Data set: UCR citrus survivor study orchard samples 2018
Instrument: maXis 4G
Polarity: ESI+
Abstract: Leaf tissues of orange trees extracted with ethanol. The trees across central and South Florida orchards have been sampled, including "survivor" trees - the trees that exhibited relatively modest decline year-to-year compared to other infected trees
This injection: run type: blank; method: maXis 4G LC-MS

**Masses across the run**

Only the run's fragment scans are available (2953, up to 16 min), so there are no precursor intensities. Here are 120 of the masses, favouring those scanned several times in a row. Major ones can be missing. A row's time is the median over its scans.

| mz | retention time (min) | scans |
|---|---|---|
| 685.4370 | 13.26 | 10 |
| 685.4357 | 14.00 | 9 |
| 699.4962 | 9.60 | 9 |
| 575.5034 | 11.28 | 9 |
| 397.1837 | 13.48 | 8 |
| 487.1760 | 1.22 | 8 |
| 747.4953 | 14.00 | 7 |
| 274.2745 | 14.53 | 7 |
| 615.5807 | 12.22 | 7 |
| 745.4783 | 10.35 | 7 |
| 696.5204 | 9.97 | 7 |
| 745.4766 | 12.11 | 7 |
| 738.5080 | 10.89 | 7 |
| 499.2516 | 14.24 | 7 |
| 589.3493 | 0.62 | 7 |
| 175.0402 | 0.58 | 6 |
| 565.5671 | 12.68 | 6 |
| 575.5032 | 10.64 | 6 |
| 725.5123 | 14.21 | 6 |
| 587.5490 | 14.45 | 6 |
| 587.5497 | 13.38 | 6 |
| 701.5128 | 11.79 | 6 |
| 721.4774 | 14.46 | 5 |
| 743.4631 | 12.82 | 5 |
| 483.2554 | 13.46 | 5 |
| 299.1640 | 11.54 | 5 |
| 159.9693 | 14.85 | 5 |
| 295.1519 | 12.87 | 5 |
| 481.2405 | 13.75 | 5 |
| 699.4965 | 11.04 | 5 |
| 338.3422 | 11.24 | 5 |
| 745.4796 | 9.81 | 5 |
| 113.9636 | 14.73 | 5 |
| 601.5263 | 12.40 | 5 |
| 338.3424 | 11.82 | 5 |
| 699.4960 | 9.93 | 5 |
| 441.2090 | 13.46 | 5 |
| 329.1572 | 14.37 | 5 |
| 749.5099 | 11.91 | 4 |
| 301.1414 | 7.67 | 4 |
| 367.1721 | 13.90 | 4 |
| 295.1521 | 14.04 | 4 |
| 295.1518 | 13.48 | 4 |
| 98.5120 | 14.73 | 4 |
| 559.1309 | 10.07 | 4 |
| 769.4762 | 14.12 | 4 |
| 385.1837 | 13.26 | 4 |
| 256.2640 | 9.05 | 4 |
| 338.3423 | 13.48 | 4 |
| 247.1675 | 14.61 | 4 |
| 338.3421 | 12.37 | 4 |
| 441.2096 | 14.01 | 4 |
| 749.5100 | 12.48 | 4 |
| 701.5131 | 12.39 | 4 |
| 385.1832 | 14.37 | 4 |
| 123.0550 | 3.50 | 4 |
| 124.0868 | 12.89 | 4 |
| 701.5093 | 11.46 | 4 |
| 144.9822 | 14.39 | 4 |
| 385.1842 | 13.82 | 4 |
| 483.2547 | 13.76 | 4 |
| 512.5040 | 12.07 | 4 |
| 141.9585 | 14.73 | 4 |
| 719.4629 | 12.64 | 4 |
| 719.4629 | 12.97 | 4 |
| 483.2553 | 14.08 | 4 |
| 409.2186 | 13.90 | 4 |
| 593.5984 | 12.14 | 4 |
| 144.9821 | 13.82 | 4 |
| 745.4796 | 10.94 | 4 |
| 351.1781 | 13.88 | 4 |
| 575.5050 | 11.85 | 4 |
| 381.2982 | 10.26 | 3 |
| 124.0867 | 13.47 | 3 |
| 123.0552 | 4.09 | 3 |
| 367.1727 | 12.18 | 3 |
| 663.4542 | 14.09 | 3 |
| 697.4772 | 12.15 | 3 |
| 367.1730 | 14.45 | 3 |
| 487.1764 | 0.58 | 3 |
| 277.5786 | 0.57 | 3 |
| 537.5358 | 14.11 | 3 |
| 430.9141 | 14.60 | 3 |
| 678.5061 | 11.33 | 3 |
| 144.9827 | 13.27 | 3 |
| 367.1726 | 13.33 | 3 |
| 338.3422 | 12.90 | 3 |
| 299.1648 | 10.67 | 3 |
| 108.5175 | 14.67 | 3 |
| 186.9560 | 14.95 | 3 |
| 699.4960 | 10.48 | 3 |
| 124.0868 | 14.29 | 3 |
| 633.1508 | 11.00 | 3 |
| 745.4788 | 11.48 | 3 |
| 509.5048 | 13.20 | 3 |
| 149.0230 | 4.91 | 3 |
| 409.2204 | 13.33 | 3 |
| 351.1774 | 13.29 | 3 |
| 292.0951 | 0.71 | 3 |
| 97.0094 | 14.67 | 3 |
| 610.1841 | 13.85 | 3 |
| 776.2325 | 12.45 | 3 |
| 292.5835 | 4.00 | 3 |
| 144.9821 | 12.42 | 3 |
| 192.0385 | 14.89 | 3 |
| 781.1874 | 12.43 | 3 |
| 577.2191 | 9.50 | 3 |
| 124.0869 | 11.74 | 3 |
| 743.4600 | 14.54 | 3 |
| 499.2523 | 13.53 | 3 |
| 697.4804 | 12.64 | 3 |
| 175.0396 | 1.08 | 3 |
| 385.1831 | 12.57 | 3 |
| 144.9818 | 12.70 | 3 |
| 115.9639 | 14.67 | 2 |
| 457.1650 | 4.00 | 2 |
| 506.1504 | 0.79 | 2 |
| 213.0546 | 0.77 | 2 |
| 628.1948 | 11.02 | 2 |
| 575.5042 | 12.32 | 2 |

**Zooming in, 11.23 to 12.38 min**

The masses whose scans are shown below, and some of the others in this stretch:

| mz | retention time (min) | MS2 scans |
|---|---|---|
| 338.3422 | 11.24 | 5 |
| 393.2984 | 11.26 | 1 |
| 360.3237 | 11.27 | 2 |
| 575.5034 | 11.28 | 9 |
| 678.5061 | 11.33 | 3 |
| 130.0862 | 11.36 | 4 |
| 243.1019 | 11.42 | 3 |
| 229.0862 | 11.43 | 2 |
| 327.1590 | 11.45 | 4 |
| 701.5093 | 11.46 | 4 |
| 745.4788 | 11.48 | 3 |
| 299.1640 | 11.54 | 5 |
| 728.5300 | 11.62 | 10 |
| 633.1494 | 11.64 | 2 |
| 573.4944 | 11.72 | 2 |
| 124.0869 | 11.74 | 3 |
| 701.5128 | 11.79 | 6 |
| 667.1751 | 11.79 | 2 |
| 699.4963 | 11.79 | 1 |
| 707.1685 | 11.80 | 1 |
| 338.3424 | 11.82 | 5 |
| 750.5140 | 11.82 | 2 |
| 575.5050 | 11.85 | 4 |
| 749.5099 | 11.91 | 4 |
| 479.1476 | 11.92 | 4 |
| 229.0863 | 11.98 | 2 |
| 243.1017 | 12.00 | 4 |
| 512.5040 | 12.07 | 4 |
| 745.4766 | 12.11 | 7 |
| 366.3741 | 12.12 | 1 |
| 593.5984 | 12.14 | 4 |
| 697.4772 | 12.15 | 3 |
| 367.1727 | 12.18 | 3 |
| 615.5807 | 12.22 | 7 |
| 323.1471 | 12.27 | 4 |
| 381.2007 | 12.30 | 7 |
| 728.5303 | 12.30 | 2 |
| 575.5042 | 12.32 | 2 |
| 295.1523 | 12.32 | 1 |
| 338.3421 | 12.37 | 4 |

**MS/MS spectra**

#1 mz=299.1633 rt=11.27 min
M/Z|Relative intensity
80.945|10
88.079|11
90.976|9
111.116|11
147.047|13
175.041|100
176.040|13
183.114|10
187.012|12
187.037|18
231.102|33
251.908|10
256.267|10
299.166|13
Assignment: Tentative composition C19H23O3+. Some main peaks are unassigned, so the spectrum may be mixed.

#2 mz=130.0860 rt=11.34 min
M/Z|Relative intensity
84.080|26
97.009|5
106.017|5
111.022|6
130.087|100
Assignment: Ion C6H12NO2+, likely [M+H]+ of C6H11NO2; structure open.
Structure candidates for C6H11NO2 [M+H]+, most likely first:
  cycloleucine, NC1(C(=O)O)CCCC1 (26%)
  other (74%)
Peak formulas, by exact mass:
  130.087: precursor
  84.080: C5H10N+ (loss of CH2O2)

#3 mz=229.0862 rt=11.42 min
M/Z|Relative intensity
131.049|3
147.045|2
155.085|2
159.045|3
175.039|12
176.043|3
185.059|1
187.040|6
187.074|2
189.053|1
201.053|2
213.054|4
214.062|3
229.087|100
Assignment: Ion formula C14H13O3+; adduct and structure open.
Peak formulas, by exact mass:
  229.087: precursor
  214.062: C13H10O3+•
  213.054: C13H9O3+ (loss of CH4)
  201.053: C12H9O3+ (loss of C2H4)
  189.053: C11H9O3+ (loss of C3H4)
  187.074: C12H11O2+ (loss of C2H2O)
  187.040: C11H7O3+ (loss of C3H6)
  185.059: C12H9O2+ (loss of C2H4O)
  175.039: C10H7O3+ (loss of C4H6)
  159.045: C10H7O2+ (loss of C4H6O)
  155.085: C12H11+ (loss of C2H2O3)
  147.045: C9H7O2+ (loss of C5H6O)
  131.049: C9H7O+ (loss of C5H6O2)

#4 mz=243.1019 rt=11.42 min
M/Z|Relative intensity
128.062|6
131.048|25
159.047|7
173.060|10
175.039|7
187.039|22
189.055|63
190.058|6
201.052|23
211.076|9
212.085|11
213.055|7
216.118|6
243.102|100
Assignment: Ion formula C15H15O3+; adduct and structure open.
Peak formulas, by exact mass:
  243.102: precursor
  213.055: C13H9O3+ (loss of C2H6)
  211.076: C14H11O2+ (loss of CH4O)
  189.055: C11H9O3+ (loss of C4H6)
  187.039: C11H7O3+ (loss of C4H8)
  175.039: C10H7O3+ (loss of C5H8)
  173.060: C11H9O2+ (loss of C4H6O)
  131.048: C9H7O+

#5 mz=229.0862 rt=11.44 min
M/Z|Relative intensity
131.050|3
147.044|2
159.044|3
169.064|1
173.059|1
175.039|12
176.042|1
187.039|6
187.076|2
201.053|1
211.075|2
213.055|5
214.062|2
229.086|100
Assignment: Ion formula C14H13O3+; adduct and structure open. Likely class: Coumarins and derivatives.
Peak formulas, by exact mass:
  229.086: precursor
  214.062: C13H10O3+•
  213.055: C13H9O3+ (loss of CH4)
  211.075: C14H11O2+ (loss of H2O)
  187.076: C12H11O2+ (loss of C2H2O)
  187.039: C11H7O3+ (loss of C3H6)
  175.039: C10H7O3+ (loss of C4H6)
  173.059: C11H9O2+ (loss of C3H4O)
  169.064: C12H9O+ (loss of C2H4O2)
  159.044: C10H7O2+ (loss of C4H6O)
  147.044: C9H7O2+ (loss of C5H6O)

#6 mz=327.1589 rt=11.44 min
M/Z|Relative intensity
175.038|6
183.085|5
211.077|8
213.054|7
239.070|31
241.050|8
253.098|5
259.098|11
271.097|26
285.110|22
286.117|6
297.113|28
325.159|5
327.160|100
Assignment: Ion C20H23O4+, likely [M+H]+ of C20H22O4; structure open.
Structure candidates for C20H22O4 [M+H]+, most likely first:
  Dentatin, C=CC(C)(C)c1c2c(c(OC)c3ccc(=O)oc13)C=CC(C)(C)O2 (28%)
  C=CC(C)(C)c1c(OC)c2c(c3ccc(=O)oc13)OC(C)(C)C=C2 (17%)
  other (55%)
Peak formulas, by exact mass:
  327.160: precursor
  297.113: C18H17O4+ (loss of C2H6)
  271.097: C16H15O4+ (loss of C4H8)
  259.098: C15H15O4+ (loss of C5H8)
  241.050: C14H9O4+ (loss of C6H14)
  239.070: C15H11O3+ (loss of C5H12O)
  213.054: C13H9O3+
  175.038: C10H7O3+

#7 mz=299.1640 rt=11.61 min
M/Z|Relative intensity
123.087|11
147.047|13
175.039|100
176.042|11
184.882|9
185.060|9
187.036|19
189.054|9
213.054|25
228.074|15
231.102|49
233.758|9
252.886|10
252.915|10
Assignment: Ion C19H23O3+, likely [M+H]+ of C19H22O3; structure open.
Structure candidates for C19H22O3 [M+H]+, most likely first:
  8-(3',3'-dimethylallyl)-7-(3',3'-dimethylallyloxy)coumarin, CC(C)=CCOc1ccc2ccc(=O)oc2c1CC=C(C)C (38%)
  7-(3-methylbut-2-enoxy)-6-(3-methylbut-2-enyl)chromen-2-one, CC(C)=CCOc1cc2oc(=O)ccc2cc1CC=C(C)C (5%)
  7-(3-methylbut-1-enoxy)-8-(3-methylbut-1-enyl)chromen-2-one, CC(C)C=COc1ccc2ccc(=O)oc2c1C=CC(C)C (3%)
  other (54%)
Peak formulas, by exact mass:
  231.102: C14H15O3+ (loss of C5H8)
  213.054: C13H9O3+ (loss of C6H14)
  189.054: C11H9O3+
  185.060: C12H9O2+
  175.039: C10H7O3+

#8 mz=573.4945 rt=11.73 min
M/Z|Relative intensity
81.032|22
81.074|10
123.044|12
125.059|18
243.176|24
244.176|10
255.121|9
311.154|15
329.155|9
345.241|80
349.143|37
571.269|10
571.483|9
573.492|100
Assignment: By mass alone: 123.044 C7H7O2+.

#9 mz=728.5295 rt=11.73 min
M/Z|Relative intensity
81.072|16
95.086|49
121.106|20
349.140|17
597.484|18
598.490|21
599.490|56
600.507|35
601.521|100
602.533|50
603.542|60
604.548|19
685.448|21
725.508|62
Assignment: By mass alone: 95.086 C7H11+.

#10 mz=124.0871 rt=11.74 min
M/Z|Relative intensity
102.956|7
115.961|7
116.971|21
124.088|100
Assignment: Likely inorganic or metal-containing ion.

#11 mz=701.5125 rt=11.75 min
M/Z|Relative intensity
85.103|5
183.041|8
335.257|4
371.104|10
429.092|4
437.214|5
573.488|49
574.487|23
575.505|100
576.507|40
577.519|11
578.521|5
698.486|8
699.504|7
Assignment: Tentatively 1-palmitoyl-2-linoleoyl-glycero-3-phosphoethanol, CCCCCC=CCC=CCCCCCCCC(=O)OC(COC(=O)CCCCCCCCCCCCCCC)COP(=O)(O)OCC or a related isomer (C39H73O8P, [M+H]+). Likely class: Glycerophospholipids.
Peak formulas, by exact mass:
  577.519: C37H69O4+
  575.505: C37H67O4+
  573.488: C37H65O4+
  335.257: C21H35O3+
  183.041: C5H12O5P+

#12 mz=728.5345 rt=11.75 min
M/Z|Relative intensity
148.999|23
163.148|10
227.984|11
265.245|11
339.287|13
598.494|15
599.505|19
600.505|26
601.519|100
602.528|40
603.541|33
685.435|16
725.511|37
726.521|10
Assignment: By mass alone: 163.148 C12H19+.

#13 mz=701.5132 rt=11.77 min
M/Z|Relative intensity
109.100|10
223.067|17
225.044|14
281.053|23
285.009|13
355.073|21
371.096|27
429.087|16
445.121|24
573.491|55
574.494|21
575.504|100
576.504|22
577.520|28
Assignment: By mass alone: 109.100 C8H13+.

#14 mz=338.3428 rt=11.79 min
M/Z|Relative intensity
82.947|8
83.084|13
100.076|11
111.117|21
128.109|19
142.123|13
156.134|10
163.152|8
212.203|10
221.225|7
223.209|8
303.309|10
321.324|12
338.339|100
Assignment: By mass alone: 142.123 C8H16NO+, 111.117 C8H15+, 100.076 C5H10NO+.

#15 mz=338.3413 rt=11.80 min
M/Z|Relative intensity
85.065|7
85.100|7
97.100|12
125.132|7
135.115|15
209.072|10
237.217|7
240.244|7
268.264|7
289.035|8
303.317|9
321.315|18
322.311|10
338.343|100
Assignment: Tentative composition C22H44NO+.

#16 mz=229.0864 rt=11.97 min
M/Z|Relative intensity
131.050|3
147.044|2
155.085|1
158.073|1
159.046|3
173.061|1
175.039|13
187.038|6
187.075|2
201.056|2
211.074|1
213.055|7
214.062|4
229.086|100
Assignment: Ion formula C14H13O3+; adduct and structure open.
Peak formulas, by exact mass:
  229.086: precursor
  214.062: C13H10O3+•
  213.055: C13H9O3+ (loss of CH4)
  211.074: C14H11O2+ (loss of H2O)
  187.075: C12H11O2+ (loss of C2H2O)
  187.038: C11H7O3+ (loss of C3H6)
  175.039: C10H7O3+ (loss of C4H6)
  158.073: C11H10O+•
  155.085: C12H11+ (loss of C2H2O3)
  147.044: C9H7O2+ (loss of C5H6O)
  131.050: C9H7O+ (loss of C5H6O2)

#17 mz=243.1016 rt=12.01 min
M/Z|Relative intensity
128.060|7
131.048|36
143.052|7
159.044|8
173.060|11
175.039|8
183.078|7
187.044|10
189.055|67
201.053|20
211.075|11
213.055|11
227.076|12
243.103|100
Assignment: Ion formula C15H15O3+; adduct and structure open.
Peak formulas, by exact mass:
  243.103: precursor
  213.055: C13H9O3+ (loss of C2H6)
  211.075: C14H11O2+ (loss of CH4O)
  189.055: C11H9O3+ (loss of C4H6)
  175.039: C10H7O3+ (loss of C5H8)
  173.060: C11H9O2+ (loss of C4H6O)
  159.044: C10H7O2+ (loss of C5H8O)
  131.048: C9H7O+

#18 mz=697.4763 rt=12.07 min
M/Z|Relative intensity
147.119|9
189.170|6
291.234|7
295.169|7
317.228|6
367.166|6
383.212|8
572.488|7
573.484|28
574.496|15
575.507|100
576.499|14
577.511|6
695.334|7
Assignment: Tentative composition C39H70O8P+. This scan alone may not settle the call.

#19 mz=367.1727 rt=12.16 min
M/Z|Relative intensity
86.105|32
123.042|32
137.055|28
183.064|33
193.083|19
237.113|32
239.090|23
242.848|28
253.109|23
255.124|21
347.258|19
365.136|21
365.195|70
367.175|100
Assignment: Tentative composition C17H28NaO7+. This spectrum alone may not be enough to confirm it.

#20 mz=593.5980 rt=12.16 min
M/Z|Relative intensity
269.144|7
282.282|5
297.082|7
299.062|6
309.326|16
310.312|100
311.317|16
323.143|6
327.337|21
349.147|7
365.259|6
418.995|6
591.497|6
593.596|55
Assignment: Tentatively CCCCCCCCCCCCCCCCCC(=O)NCCNC(=O)CCCCCCCCCCCCCCCCC or a related isomer (C38H76N2O2, [M+H]+).
Peak formulas, by exact mass:
  593.596: precursor
  327.337: C20H43N2O+
  310.312: C20H40NO+
  309.326: C20H41N2+

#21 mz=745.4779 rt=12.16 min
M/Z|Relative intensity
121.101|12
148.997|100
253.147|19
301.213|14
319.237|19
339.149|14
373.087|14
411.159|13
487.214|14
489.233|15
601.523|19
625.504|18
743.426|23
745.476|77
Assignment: Tentative composition C41H71NaO8P+. This scan alone may not settle the call.

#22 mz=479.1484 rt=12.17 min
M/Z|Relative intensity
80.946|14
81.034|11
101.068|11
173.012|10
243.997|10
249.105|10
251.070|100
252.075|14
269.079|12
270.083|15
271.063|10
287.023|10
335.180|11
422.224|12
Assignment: Tentative composition C28H24NaO6+. This scan alone may not settle the call.
Peak formulas, by exact mass:
  251.070: C16H11O3+
  81.034: C5H5O+

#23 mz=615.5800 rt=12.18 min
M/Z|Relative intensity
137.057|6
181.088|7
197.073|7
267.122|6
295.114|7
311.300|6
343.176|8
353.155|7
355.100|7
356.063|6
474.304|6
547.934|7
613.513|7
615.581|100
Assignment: Elutes with scan 20, and together they fit one molecule, C38H76N2O2, as [M+H]+ there and [M+Na]+ here. That would make the ion C38H76N2NaO2+.

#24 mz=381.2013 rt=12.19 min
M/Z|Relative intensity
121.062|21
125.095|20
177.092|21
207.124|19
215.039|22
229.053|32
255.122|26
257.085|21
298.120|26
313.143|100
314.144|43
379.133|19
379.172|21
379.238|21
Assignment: Tentative composition C22H30NaO4+. This scan alone may not settle the call.

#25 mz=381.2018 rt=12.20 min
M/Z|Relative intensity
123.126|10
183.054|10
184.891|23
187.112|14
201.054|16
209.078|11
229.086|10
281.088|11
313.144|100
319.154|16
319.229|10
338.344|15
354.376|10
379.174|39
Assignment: Tentative composition C22H30NaO4+. This scan alone may not settle the call.

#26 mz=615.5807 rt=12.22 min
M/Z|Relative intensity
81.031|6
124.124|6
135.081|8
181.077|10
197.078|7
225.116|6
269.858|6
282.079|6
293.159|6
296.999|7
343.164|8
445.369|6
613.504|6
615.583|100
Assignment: Comes out with scan 20, and together they fit one molecule, C38H76N2O2, as [M+H]+ there and [M+Na]+ here. So this ion is probably C38H76N2NaO2+.

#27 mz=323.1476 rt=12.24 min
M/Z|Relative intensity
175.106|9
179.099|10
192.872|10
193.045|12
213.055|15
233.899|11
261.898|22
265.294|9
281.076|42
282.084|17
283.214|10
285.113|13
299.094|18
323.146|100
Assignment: Not annotated.

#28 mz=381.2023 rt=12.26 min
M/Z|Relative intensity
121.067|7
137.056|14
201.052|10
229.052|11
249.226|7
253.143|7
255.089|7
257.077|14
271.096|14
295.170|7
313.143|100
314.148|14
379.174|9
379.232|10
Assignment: Tentative composition C22H30NaO4+. This scan alone may not settle the call.

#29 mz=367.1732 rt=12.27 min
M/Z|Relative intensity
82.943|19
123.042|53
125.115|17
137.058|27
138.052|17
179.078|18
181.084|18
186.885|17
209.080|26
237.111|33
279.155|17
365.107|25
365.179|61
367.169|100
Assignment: No annotation.

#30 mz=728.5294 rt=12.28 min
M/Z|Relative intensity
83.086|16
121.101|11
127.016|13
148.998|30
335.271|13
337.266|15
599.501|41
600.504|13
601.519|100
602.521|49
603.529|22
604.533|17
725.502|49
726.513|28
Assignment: By mass alone: 121.101 C9H13+.

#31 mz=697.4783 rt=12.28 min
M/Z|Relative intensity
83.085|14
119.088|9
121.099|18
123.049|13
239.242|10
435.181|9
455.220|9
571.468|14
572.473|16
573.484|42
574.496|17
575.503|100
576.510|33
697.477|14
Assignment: Ion C37H71NaO8P+, likely [M+Na]+ of C37H71O8P; structure open.
Peak formulas, by exact mass:
  697.477: precursor
  575.503: C35H68NaO4+
  573.484: C35H66NaO4+
  571.468: C35H64NaO4+
  83.085: C6H11+

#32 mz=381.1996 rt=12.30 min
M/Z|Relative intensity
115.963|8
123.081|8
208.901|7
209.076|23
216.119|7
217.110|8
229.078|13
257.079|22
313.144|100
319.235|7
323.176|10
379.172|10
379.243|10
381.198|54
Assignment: By mass alone: 123.081 C8H11O+.

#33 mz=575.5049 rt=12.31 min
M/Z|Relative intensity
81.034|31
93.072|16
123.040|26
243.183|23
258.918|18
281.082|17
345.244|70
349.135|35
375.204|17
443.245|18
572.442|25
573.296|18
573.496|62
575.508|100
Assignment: By mass alone: 81.034 C5H5O+.

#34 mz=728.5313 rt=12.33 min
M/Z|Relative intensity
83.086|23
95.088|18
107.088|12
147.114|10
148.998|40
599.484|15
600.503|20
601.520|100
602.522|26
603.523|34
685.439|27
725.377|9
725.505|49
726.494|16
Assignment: By mass alone: 83.086 C6H11+.

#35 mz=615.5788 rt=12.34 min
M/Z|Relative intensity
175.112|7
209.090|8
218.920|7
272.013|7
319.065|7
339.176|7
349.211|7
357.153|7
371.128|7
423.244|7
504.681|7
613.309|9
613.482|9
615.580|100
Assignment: Appears at about the same time as scan 20, and together they fit one molecule, C38H76N2O2, as [M+H]+ there and [M+Na]+ here. That would make the ion C38H76N2NaO2+.

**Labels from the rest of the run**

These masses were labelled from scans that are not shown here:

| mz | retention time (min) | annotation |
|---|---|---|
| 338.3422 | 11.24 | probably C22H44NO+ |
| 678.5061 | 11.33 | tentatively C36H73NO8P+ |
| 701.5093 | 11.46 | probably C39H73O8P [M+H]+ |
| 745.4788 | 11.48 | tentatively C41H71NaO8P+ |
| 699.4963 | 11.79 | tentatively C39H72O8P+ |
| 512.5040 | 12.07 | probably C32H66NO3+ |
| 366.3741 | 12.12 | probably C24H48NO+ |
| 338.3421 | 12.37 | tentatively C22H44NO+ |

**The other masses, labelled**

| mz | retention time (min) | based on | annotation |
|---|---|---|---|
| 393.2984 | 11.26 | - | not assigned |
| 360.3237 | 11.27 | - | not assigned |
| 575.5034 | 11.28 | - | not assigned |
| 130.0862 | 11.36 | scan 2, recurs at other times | probably C6H11NO2 [M+H]+ (perhaps background, or a peak's tail) |
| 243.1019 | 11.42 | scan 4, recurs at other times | C15H15O3+ (perhaps background, or a peak's tail) |
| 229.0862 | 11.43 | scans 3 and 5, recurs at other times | C14H13O3+ (perhaps background, or a peak's tail) |
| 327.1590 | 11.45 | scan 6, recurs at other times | probably C20H22O4 [M+H]+ (perhaps background, or a peak's tail) |
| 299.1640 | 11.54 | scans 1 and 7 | probably C19H22O3 [M+H]+ |
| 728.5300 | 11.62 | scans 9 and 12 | not assigned |
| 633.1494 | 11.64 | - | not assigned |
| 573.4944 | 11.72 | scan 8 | not assigned |
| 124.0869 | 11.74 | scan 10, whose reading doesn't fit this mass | not assigned |
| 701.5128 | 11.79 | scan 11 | tentatively 1-palmitoyl-2-linoleoyl-glycero-3-phosphoethanol or an isomer, C39H73O8P [M+H]+ |
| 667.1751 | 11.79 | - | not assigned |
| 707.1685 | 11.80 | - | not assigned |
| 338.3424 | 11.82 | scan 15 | tentatively C22H44NO+ |
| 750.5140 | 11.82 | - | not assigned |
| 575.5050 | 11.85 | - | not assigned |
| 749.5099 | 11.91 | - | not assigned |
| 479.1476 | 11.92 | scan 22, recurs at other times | tentatively C28H24NaO6+ (perhaps background, or a peak's tail) |
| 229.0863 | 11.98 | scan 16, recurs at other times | C14H13O3+ (perhaps background, or a peak's tail) |
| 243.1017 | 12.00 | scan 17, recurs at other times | C15H15O3+ (perhaps background, or a peak's tail) |
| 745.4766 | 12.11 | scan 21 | tentatively C41H71NaO8P+ |
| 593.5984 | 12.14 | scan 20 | tentatively CCCCCCCCCCCCCCCCCC(=O)NCCNC(=O)CCCCCCCCCCCCCCCCC or an isomer, C38H76N2O2 [M+H]+, usually a lab contaminant |
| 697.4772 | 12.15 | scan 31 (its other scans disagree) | probably C37H71O8P [M+Na]+ |
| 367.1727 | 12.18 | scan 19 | tentatively C17H28NaO7+ |
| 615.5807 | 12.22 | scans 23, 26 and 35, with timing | probably [M+Na]+ of the molecule that gives 593.5984 (C38H76N2O2), usually a lab contaminant |
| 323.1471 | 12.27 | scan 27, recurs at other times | not assigned (perhaps background, or a peak's tail) |
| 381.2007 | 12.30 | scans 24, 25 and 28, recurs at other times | tentatively C22H30NaO4+ (perhaps background, or a peak's tail) |
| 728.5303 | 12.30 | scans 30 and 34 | not assigned |
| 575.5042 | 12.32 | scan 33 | not assigned |
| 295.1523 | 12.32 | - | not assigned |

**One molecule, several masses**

- At 12.14 min, 2 masses probably come from one molecule, tentatively CCCCCCCCCCCCCCCCCC(=O)NCCNC(=O)CCCCCCCCCCCCCCCCC or an isomer (C38H76N2O2), usually a lab contaminant: 593.5984 [M+H]+ and 615.5807 [M+Na]+.